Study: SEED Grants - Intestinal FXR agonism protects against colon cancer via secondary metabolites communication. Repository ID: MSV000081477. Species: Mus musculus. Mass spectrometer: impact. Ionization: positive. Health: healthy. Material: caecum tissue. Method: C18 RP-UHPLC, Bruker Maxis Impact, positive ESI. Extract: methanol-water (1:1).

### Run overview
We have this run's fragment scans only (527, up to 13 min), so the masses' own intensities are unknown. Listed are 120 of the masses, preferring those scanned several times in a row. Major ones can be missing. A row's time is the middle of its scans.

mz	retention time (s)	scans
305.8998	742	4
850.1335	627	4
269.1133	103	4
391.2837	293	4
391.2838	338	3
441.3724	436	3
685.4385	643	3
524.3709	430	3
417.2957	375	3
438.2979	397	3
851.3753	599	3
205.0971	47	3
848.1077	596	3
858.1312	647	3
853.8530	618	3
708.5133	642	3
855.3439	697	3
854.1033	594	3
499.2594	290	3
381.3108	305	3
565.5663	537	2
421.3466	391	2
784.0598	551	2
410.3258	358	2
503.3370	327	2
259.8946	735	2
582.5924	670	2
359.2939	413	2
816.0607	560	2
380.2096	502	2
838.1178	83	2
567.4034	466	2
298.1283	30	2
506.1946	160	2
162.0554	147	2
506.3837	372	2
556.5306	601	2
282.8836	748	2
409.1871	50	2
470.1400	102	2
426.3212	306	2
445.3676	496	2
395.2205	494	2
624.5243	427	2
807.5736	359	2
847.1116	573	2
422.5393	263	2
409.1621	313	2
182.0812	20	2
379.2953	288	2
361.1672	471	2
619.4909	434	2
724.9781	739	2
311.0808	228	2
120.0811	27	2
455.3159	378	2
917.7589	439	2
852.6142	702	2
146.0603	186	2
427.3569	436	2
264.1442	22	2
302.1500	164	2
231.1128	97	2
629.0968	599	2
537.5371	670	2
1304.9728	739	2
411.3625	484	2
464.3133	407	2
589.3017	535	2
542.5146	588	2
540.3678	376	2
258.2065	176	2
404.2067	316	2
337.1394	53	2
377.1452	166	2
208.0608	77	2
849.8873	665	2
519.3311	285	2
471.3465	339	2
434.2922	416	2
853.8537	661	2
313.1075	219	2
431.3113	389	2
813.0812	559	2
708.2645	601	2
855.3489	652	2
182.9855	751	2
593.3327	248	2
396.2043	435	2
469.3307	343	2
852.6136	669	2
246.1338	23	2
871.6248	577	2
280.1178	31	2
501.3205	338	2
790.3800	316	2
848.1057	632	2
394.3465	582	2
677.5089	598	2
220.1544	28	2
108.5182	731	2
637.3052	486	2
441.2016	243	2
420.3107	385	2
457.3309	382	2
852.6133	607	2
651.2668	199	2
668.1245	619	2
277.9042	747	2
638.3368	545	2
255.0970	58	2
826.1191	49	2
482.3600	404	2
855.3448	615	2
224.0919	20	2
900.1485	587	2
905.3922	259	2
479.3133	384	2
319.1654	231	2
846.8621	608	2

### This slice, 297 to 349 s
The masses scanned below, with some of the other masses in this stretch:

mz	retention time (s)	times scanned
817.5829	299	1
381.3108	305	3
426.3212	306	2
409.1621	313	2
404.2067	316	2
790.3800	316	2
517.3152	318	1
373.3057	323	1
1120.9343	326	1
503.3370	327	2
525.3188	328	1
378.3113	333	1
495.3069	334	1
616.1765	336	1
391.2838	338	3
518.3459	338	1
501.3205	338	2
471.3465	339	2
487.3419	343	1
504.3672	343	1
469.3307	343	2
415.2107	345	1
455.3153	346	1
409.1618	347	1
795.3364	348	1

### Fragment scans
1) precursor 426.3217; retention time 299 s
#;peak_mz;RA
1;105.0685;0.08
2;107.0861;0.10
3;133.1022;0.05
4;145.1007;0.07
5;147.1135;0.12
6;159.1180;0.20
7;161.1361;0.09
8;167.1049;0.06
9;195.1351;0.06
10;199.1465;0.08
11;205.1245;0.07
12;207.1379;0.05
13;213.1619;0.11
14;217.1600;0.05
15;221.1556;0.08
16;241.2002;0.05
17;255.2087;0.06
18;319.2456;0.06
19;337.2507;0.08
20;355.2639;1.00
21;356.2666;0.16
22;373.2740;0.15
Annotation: [M+NH4]+ of C24H40O5; best candidate, uncertain: Muricholic acid, CC(CCC(=O)O)C1CCC2C3C(O)C(O)C4CC(O)CCC4(C)C3CCC12C. Class: Steroids and steroid derivatives.
Candidates for C24H40O5 [M+NH4]+, with the chance of each:
Muricholic acid, CC(CCC(=O)O)C1CCC2C3C(O)C(O)C4CC(O)CCC4(C)C3CCC12C (57%)
cholic acid, CC(CCC(=O)O)C1CCC2C3C(O)CC4CC(O)CCC4(C)C3CC(O)C12C (21%)
none of these (22%)
Assigned peaks:
m/z 107.0861 C8H11+
m/z 133.1022 C10H13+
m/z 145.1007 C11H13+
m/z 159.1180 C12H15+
m/z 207.1379 C13H19O2+
m/z 217.1600 C15H21O+
m/z 355.2639 C24H35O2+
m/z 373.2740 C24H37O3+ (loss of 2 H2O + NH3)

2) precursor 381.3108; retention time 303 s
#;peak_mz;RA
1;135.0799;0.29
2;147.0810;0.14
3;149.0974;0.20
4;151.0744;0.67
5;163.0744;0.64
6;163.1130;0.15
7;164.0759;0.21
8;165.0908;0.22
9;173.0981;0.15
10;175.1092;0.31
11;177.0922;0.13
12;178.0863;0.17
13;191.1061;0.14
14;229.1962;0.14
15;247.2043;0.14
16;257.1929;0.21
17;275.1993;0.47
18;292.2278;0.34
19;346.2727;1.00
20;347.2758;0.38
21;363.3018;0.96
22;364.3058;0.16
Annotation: The ion is C22H41N2O3+. A better scan would help confirm this.

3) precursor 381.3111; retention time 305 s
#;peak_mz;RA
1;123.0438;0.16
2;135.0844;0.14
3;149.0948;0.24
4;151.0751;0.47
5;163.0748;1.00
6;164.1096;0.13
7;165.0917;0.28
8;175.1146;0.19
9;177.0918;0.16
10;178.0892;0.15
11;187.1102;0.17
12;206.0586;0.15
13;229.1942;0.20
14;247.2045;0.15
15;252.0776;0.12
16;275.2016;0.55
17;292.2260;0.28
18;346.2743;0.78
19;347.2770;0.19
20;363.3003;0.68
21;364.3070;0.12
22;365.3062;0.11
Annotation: The ion is C22H41N2O3+. A better scan would help confirm this.
Assigned peaks:
m/z 123.0438 C7H7O2+
m/z 151.0751 C9H11O2+
m/z 163.0748 C10H11O2+
m/z 165.0917 C10H13O2+
m/z 177.0918 C11H13O2+
m/z 346.2743 C22H36NO2+ (loss of H2O + NH3)
m/z 363.3003 C22H39N2O2+ (loss of H2O)

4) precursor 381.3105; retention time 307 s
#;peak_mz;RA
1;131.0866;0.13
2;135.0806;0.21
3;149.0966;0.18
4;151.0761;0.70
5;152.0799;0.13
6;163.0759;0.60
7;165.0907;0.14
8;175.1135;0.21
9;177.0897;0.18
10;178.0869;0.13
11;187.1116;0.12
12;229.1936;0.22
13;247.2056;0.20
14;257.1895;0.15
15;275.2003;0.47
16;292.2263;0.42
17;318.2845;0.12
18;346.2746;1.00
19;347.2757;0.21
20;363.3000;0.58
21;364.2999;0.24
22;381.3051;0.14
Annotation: Best ion formula, uncertain: C22H41N2O3+.
Assigned peaks:
m/z 131.0866 C10H11+
m/z 135.0806 C9H11O+
m/z 149.0966 C10H13O+
m/z 151.0761 C9H11O2+
m/z 163.0759 C10H11O2+
m/z 165.0907 C10H13O2+
m/z 178.0869 C10H12NO2+
m/z 187.1116 C13H15O+
m/z 247.2056 C17H27O+ (loss of C5H14N2O2)
m/z 292.2263 C18H30NO2+ (loss of C4H11NO)
m/z 346.2746 C22H36NO2+ (loss of H2O + NH3)
m/z 363.3000 C22H39N2O2+ (loss of H2O)

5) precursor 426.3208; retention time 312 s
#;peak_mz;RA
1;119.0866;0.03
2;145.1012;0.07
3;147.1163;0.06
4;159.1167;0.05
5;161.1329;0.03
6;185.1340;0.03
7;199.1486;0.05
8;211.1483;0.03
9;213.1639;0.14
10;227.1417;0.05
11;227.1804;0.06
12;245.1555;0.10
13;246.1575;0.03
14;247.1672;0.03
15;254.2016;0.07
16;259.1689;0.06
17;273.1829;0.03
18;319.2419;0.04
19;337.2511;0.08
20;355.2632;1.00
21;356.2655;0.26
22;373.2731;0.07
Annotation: cholic acid, CC(CCC(=O)O)C1CCC2C3C(O)CC4CC(O)CCC4(C)C3CC(O)C12C or a close isomer (C24H40O5, [M+NH4]+). Class: Steroids and steroid derivatives.
Candidates for C24H40O5 [M+NH4]+, with the chance of each:
cholic acid, CC(CCC(=O)O)C1CCC2C3C(O)CC4CC(O)CCC4(C)C3CC(O)C12C (44%)
Muricholic acid, CC(CCC(=O)O)C1CCC2C3C(O)C(O)C4CC(O)CCC4(C)C3CCC12C (10%)
CC(CCC(=O)O)C1C(O)CC2C3C(O)CC4CCCCC4(C)C3CC(O)C21C (7%)
CC(CCC(=O)O)C1CC(O)C2C3CCC4CC(O)CCC4(C)C3C(O)CC12C (5%)
1,3,12-Trihydroxycholan-24-oic acid, CC(CCC(=O)O)C1CCC2C3CCC4CC(O)CC(O)C4(C)C3CC(O)C12C (4%)
none of these (30%)
Assigned peaks:
m/z 145.1012 C11H13+
m/z 147.1163 C11H15+
m/z 159.1167 C12H15+
m/z 199.1486 C15H19+
m/z 213.1639 C16H21+
m/z 227.1804 C17H23+
m/z 355.2632 C24H35O2+
m/z 373.2731 C24H37O3+ (loss of 2 H2O + NH3)

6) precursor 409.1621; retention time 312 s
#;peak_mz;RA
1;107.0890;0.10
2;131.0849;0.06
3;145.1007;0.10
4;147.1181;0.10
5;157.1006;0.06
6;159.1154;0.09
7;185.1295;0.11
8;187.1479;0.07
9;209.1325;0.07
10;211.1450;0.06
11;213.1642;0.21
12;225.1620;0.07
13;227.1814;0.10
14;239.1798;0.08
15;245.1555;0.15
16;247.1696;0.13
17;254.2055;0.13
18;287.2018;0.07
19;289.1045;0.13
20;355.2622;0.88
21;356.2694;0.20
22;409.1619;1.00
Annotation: Best ion formula, uncertain: C22H26NaO6+. A better scan would help confirm this.

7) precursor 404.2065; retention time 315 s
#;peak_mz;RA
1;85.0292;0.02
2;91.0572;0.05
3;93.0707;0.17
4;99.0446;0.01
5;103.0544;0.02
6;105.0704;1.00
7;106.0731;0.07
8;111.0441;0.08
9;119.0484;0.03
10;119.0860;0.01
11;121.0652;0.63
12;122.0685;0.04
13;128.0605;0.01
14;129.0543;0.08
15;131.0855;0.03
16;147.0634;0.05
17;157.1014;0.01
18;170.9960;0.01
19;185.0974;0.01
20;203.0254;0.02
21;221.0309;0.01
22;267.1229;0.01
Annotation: C22H30NO6+; most likely C22H26O6 as [M+NH4]+. No structure assigned.
Candidates for C22H26O6 [M+NH4]+, with the chance of each:
Cc1ccc(C2OC3COC(c4ccc(C)cc4)OC3C(C(O)CO)O2)cc1 (47%)
Cc1ccc(C2OCC(C(O)C(O)C3COC(c4ccc(C)cc4)O3)O2)cc1 (9%)
Cc1ccccc1C1OC2COC(c3ccccc3C)OC2C(C(O)CO)O1 (4%)
Cc1ccc(C2OCC(C3OC(c4ccc(C)cc4)OC3C(O)CO)O2)cc1 (3%)
none of these (37%)
Assigned peaks:
m/z 93.0707 C7H9+
m/z 105.0704 C8H9+
m/z 111.0441 C6H7O2+
m/z 121.0652 C8H9O+
m/z 129.0543 C6H9O3+

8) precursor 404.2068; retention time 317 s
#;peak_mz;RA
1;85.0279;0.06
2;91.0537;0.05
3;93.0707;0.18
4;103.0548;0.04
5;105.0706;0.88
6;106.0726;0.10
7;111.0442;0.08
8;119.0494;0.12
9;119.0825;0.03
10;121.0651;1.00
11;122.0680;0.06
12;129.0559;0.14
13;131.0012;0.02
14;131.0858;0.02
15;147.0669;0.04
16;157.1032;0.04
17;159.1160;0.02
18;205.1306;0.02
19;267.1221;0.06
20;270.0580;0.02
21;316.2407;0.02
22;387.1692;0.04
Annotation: C22H30NO6+; most likely C22H26O6 as [M+NH4]+. No structure assigned.
Candidates for C22H26O6 [M+NH4]+, with the chance of each:
Cc1ccc(C2OC3COC(c4ccc(C)cc4)OC3C(C(O)CO)O2)cc1 (47%)
Cc1ccc(C2OCC(C(O)C(O)C3COC(c4ccc(C)cc4)O3)O2)cc1 (9%)
Cc1ccccc1C1OC2COC(c3ccccc3C)OC2C(C(O)CO)O1 (4%)
Cc1ccc(C2OCC(C3OC(c4ccc(C)cc4)OC3C(O)CO)O2)cc1 (3%)
none of these (37%)
Assigned peaks:
m/z 85.0279 C4H5O2+
m/z 91.0537 C7H7+
m/z 93.0707 C7H9+
m/z 103.0548 C8H7+
m/z 105.0706 C8H9+
m/z 111.0442 C6H7O2+
m/z 119.0494 C8H7O+
m/z 121.0651 C8H9O+
m/z 267.1221 C14H19O5+ (loss of C8H11NO)

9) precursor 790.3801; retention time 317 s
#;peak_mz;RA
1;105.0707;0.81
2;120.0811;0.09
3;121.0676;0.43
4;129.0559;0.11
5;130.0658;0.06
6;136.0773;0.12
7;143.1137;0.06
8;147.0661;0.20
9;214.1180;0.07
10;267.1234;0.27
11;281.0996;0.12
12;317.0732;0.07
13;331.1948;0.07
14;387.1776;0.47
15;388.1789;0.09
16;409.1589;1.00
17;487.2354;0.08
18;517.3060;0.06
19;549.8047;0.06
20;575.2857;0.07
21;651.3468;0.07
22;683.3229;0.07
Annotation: Elutes with scan 7, and the two masses fit one molecule, C22H26O6, as [M+NH4]+ there and [2M+NH4]+ here. So this ion is probably C44H56NO12+.
Assigned peaks:
m/z 105.0707 C8H9+
m/z 120.0811 C8H10N+
m/z 130.0658 C9H8N+
m/z 147.0661 C6H11O4+
m/z 267.1234 C14H19O5+
m/z 317.0732 C9H17O12+
m/z 409.1589 C31H21O+
m/z 575.2857 C31H43O10+
m/z 683.3229 C41H47O9+ (loss of C3H9NO3)

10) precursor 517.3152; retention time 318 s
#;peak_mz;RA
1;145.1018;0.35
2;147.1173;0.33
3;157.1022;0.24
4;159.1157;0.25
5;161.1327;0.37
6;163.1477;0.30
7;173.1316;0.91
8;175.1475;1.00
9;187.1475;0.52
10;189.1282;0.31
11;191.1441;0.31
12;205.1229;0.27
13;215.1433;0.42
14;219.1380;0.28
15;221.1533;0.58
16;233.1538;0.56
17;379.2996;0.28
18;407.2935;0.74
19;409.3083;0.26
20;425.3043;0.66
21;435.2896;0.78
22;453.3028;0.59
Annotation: C30H45O7+; most likely C30H44O7 as [M+H]+. No structure assigned.
Assigned peaks:
m/z 145.1018 C11H13+
m/z 147.1173 C11H15+
m/z 157.1022 C12H13+
m/z 161.1327 C12H17+
m/z 163.1477 C12H19+
m/z 175.1475 C13H19+
m/z 187.1475 C14H19+
m/z 189.1282 C13H17O+
m/z 191.1441 C13H19O+
m/z 205.1229 C13H17O2+
m/z 215.1433 C15H19O+
m/z 219.1380 C14H19O2+
m/z 221.1533 C14H21O2+
m/z 233.1538 C15H21O2+
m/z 379.2996 C27H39O+ (loss of C3H6O6)
m/z 407.2935 C28H39O2+ (loss of C2H6O5)
m/z 425.3043 C28H41O3+ (loss of C2H4O4)
m/z 435.2896 C29H39O3+

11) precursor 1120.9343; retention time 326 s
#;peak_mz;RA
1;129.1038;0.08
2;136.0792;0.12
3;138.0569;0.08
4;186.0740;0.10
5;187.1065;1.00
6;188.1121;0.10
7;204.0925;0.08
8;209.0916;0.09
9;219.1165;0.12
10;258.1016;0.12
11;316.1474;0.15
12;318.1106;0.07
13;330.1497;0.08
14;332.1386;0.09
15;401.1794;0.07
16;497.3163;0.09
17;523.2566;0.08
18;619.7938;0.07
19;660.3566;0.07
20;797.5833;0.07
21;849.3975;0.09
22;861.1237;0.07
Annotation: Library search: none. No confident formula.

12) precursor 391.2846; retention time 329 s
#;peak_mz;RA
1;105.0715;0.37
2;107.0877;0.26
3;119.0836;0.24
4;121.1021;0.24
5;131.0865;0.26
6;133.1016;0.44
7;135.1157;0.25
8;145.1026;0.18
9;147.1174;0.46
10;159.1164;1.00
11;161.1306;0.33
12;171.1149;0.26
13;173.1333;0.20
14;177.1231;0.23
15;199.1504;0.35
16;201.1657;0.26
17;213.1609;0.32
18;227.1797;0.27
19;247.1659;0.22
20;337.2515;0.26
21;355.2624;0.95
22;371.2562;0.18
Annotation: The ion is C24H39O4+. A better scan would help confirm this.

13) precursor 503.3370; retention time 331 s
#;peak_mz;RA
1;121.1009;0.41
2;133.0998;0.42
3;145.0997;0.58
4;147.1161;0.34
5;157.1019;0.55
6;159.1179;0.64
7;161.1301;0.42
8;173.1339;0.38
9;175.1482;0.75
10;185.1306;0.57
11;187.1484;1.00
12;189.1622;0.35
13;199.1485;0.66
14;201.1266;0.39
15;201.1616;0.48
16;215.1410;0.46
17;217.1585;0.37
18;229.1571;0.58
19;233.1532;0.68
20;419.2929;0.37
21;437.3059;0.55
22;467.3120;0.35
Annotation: The ion is C30H47O6+. A better scan would help confirm this.

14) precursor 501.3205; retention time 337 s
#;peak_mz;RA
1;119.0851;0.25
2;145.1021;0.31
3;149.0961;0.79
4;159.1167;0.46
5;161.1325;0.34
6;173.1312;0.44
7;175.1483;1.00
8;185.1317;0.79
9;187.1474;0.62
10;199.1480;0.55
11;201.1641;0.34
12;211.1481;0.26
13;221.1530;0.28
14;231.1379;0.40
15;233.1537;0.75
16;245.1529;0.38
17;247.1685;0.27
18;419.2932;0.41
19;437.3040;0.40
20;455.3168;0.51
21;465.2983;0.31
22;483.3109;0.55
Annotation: The ion is C30H45O6+.
Assigned peaks:
m/z 119.0851 C9H11+
m/z 145.1021 C11H13+
m/z 149.0961 C10H13O+
m/z 159.1167 C12H15+
m/z 161.1325 C12H17+
m/z 175.1483 C13H19+
m/z 185.1317 C14H17+
m/z 187.1474 C14H19+
m/z 199.1480 C15H19+
m/z 201.1641 C15H21+
m/z 211.1481 C16H19+
m/z 221.1530 C14H21O2+
m/z 231.1379 C15H19O2+
m/z 233.1537 C15H21O2+
m/z 245.1529 C16H21O2+
m/z 247.1685 C16H23O2+
m/z 419.2932 C29H39O2+
m/z 437.3040 C29H41O3+ (loss of CH2O2 + H2O)
m/z 455.3168 C29H43O4+ (loss of CH2O2)
m/z 465.2983 C30H41O4+ (loss of 2 H2O)
m/z 483.3109 C30H43O5+ (loss of H2O)

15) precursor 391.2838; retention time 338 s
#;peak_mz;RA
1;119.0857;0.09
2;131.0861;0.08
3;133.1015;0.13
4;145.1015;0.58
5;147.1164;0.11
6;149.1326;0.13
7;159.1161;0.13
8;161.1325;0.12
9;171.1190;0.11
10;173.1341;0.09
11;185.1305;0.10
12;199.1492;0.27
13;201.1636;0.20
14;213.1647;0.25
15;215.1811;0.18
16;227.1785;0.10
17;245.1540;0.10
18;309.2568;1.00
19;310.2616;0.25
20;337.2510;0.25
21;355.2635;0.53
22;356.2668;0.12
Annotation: 12-Ketolithocholic acid, C24H38O4, [M+H]+, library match (level 2). SMILES CC(CCC(=O)O)C1CCC2C3CCC4CC(O)CCC4(C)C3CC(=O)C12C. Belongs to Steroids and steroid derivatives.
Assigned peaks:
m/z 119.0857 C9H11+
m/z 131.0861 C10H11+
m/z 133.1015 C10H13+
m/z 145.1015 C11H13+
m/z 147.1164 C11H15+
m/z 149.1326 C11H17+
m/z 159.1161 C12H15+
m/z 161.1325 C12H17+
m/z 199.1492 C15H19+ (loss of C9H20O4)
m/z 201.1636 C15H21+ (loss of C9H18O4)
m/z 213.1647 C16H21+ (loss of C8H18O4)
m/z 245.1540 C16H21O2+ (loss of C8H18O2)
m/z 309.2568 C23H33+
m/z 355.2635 C24H35O2+ (loss of 2 H2O)

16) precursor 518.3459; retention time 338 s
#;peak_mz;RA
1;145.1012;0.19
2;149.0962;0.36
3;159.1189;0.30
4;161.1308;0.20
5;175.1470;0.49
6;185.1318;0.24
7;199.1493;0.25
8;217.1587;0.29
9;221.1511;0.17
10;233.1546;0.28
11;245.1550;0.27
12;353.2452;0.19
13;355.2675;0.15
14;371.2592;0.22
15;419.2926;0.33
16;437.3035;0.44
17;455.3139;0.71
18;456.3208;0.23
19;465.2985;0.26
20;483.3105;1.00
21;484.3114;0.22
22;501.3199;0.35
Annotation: C30H48NO6+; most likely C30H44O6 as [M+NH4]+. No structure assigned.
Assigned peaks:
m/z 145.1012 C11H13+
m/z 149.0962 C10H13O+
m/z 185.1318 C14H17+
m/z 199.1493 C15H19+
m/z 217.1587 C15H21O+
m/z 233.1546 C15H21O2+
m/z 245.1550 C16H21O2+
m/z 371.2592 C24H35O3+ (loss of C6H13NO3)
m/z 437.3035 C29H41O3+
m/z 465.2985 C30H41O4+ (loss of 2 H2O + NH3)
m/z 483.3105 C30H43O5+ (loss of H2O + NH3)
m/z 501.3199 C30H45O6+ (loss of NH3)

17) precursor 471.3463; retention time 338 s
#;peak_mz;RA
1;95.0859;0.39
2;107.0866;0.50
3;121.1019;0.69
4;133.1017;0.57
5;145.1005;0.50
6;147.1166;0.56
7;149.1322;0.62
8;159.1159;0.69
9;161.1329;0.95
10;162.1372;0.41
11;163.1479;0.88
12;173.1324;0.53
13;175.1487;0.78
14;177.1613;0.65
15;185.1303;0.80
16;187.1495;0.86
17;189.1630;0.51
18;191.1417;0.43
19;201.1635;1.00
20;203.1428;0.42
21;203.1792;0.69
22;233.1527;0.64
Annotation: C30H47O4+; most likely C30H46O4 as [M+H]+. No structure assigned. Class: Prenol lipids.
Assigned peaks:
m/z 95.0859 C7H11+
m/z 107.0866 C8H11+
m/z 121.1019 C9H13+
m/z 133.1017 C10H13+
m/z 145.1005 C11H13+
m/z 147.1166 C11H15+
m/z 149.1322 C11H17+
m/z 161.1329 C12H17+
m/z 163.1479 C12H19+
m/z 173.1324 C13H17+
m/z 175.1487 C13H19+
m/z 201.1635 C15H21+
m/z 203.1428 C14H19O+
m/z 203.1792 C15H23+

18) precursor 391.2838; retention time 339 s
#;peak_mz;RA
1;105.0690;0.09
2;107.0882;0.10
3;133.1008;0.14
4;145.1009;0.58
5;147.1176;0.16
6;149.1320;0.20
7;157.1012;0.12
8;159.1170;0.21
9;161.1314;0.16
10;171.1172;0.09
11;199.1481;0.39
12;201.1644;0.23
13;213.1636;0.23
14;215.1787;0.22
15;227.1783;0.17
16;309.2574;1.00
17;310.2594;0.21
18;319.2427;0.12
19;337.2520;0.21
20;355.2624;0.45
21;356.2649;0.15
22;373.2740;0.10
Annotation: Level 2: 12-Ketolithocholic acid | C24H38O4 | [M+H]+ | CC(CCC(=O)O)C1CCC2C3CCC4CC(O)CCC4(C)C3CC(=O)C12C. Compound class: Lipids and lipid-like molecules > Steroids and steroid derivatives.
Assigned peaks:
m/z 105.0690 C8H9+
m/z 133.1008 C10H13+
m/z 145.1009 C11H13+
m/z 147.1176 C11H15+
m/z 149.1320 C11H17+
m/z 157.1012 C12H13+
m/z 159.1170 C12H15+
m/z 171.1172 C13H15+
m/z 199.1481 C15H19+ (loss of C9H20O4)
m/z 201.1644 C15H21+ (loss of C9H18O4)
m/z 213.1636 C16H21+ (loss of C8H18O4)
m/z 215.1787 C16H23+ (loss of C8H16O4)
m/z 309.2574 C23H33+
m/z 319.2427 C24H31+
m/z 337.2520 C24H33O+ (loss of 3 H2O)
m/z 355.2624 C24H35O2+ (loss of 2 H2O)
m/z 373.2740 C24H37O3+ (loss of H2O)

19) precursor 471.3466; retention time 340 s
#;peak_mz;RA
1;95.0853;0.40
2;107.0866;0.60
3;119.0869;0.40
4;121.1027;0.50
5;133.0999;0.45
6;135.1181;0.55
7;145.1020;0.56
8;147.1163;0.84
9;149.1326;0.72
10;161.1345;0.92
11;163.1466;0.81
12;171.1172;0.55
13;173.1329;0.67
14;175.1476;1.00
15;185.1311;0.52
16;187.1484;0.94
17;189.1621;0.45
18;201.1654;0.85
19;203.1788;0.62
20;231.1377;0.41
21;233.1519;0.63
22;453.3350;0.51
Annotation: C30H47O4+; most likely C30H46O4 as [M+H]+. No structure assigned.

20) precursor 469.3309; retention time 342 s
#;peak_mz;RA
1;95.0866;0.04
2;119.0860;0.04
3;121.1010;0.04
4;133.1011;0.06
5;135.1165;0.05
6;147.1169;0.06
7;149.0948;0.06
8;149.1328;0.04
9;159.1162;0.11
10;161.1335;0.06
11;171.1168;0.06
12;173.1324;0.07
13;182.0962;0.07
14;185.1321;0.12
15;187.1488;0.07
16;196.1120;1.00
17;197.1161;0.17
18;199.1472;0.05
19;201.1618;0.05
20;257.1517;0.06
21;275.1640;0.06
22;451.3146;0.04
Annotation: The ion is C30H45O4+. A better scan would help confirm this. Some main peaks are unassigned, so the spectrum may be mixed.

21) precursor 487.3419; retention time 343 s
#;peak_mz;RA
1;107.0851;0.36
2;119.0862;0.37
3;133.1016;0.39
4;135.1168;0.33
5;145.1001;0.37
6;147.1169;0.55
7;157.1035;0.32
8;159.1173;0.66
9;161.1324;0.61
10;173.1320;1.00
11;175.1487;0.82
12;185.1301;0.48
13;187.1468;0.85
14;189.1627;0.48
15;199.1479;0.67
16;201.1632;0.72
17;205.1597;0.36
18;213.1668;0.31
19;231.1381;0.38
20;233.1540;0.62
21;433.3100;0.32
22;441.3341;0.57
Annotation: The ion is C30H47O5+.
Assigned peaks:
m/z 107.0851 C8H11+
m/z 119.0862 C9H11+
m/z 133.1016 C10H13+
m/z 135.1168 C10H15+
m/z 147.1169 C11H15+
m/z 159.1173 C12H15+
m/z 161.1324 C12H17+
m/z 173.1320 C13H17+
m/z 175.1487 C13H19+
m/z 199.1479 C15H19+
m/z 201.1632 C15H21+
m/z 205.1597 C14H21O+
m/z 231.1381 C15H19O2+
m/z 233.1540 C15H21O2+
m/z 433.3100 C30H41O2+ (loss of 3 H2O)

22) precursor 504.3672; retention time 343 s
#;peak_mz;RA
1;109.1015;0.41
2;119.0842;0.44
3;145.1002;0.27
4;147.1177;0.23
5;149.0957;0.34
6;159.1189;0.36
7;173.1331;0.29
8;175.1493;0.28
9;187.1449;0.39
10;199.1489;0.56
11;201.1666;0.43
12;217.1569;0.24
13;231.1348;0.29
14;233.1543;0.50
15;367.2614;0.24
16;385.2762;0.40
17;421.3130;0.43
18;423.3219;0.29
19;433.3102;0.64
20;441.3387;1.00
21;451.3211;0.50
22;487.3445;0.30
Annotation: The ion is C30H50NO5+.
Assigned peaks:
m/z 109.1015 C8H13+
m/z 147.1177 C11H15+
m/z 149.0957 C10H13O+
m/z 173.1331 C13H17+
m/z 175.1493 C13H19+
m/z 199.1489 C15H19+
m/z 233.1543 C15H21O2+
m/z 385.2762 C28H35N+•
m/z 433.3102 C30H41O2+
m/z 441.3387 C29H45O3+ (loss of CH5NO2)
m/z 451.3211 C30H43O3+ (loss of 2 H2O + NH3)
m/z 487.3445 C30H47O5+ (loss of NH3)

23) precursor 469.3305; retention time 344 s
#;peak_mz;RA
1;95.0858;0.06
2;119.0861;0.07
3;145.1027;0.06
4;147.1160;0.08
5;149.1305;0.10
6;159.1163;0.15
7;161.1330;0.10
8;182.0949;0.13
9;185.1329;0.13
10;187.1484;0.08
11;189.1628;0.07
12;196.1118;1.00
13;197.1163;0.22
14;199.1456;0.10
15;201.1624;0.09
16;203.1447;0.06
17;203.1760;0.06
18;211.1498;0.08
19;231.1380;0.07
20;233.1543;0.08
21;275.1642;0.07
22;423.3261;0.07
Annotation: The ion is C30H45O4+. A better scan would help confirm this. Some main peaks are unassigned, so the spectrum may be mixed.

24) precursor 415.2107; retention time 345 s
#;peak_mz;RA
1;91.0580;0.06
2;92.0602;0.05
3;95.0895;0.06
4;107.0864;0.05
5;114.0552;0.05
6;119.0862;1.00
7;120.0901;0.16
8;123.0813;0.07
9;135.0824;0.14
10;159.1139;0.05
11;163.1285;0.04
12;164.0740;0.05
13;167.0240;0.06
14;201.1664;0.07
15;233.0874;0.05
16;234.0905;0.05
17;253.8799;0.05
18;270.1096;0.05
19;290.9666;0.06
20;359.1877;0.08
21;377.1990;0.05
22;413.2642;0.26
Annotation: The ion is C24H31O6+.
Assigned peaks:
m/z 107.0864 C8H11+
m/z 119.0862 C9H11+
m/z 123.0813 C8H11O+

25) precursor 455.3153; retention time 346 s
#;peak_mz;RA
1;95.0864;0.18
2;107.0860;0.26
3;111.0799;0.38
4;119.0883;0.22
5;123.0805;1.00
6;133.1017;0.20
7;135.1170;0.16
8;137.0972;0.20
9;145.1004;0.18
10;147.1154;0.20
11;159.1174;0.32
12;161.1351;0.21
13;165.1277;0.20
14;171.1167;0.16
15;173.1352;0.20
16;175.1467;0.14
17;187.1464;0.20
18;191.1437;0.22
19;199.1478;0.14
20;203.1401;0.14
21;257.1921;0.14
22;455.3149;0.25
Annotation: The ion is C29H43O4+.
Assigned peaks:
m/z 95.0864 C7H11+
m/z 107.0860 C8H11+
m/z 111.0799 C7H11O+
m/z 123.0805 C8H11O+
m/z 133.1017 C10H13+
m/z 135.1170 C10H15+
m/z 137.0972 C9H13O+
m/z 145.1004 C11H13+
m/z 159.1174 C12H15+
m/z 165.1277 C11H17O+
m/z 171.1167 C13H15+
m/z 191.1437 C13H19O+
m/z 199.1478 C15H19+
m/z 455.3149 C29H43O4+ precursor

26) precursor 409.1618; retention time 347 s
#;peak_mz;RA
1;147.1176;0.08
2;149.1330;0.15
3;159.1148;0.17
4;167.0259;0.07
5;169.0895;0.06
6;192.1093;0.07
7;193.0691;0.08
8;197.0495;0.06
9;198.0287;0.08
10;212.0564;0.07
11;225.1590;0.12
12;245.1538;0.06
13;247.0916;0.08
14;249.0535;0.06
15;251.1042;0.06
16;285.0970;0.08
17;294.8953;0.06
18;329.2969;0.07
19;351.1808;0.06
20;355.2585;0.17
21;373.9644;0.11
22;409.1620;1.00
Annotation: Best ion formula, uncertain: C22H26NaO6+. A better scan would help confirm this.

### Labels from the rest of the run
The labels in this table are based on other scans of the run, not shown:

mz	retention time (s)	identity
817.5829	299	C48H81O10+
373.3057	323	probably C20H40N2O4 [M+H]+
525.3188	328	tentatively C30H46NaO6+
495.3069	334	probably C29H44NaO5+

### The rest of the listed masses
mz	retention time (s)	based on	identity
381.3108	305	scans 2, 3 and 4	probably C22H41N2O3+
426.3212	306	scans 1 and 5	cholic acid or an isomer, C24H40O5 [M+NH4]+
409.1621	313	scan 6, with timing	probably [M+Na]+ of the molecule that gives 404.2067 (C22H26O6)
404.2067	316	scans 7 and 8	probably C22H26O6 [M+NH4]+
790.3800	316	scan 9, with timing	probably [2M+NH4]+ of the molecule that gives 404.2067 (C22H26O6)
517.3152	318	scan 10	probably C30H44O7 [M+H]+
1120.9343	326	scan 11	unknown
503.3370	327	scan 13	probably C30H47O6+
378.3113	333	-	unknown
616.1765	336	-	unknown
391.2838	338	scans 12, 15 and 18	putatively 12-Ketolithocholic acid, C24H38O4 [M+H]+
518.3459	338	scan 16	probably C30H44O6 [M+NH4]+
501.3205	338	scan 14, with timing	probably [M+H]+ of the molecule that gives 518.3459 (C30H44O6)
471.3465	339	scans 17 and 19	probably C30H46O4 [M+H]+
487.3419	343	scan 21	C30H47O5+
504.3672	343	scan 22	C30H50NO5+
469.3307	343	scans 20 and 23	probably C30H45O4+ (the spectrum may be mixed)
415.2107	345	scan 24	C24H31O6+
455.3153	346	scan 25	C29H43O4+
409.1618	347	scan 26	tentatively C22H26NaO6+
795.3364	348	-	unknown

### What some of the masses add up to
- At 316 s, 3 masses probably come from one molecule, C22H26O6: 404.2067 [M+NH4]+, 409.1621 [M+Na]+ and 790.3800 [2M+NH4]+.
- At 338 s, 2 masses probably come from one molecule, C30H44O6: 518.3459 [M+NH4]+ and 501.3205 [M+H]+.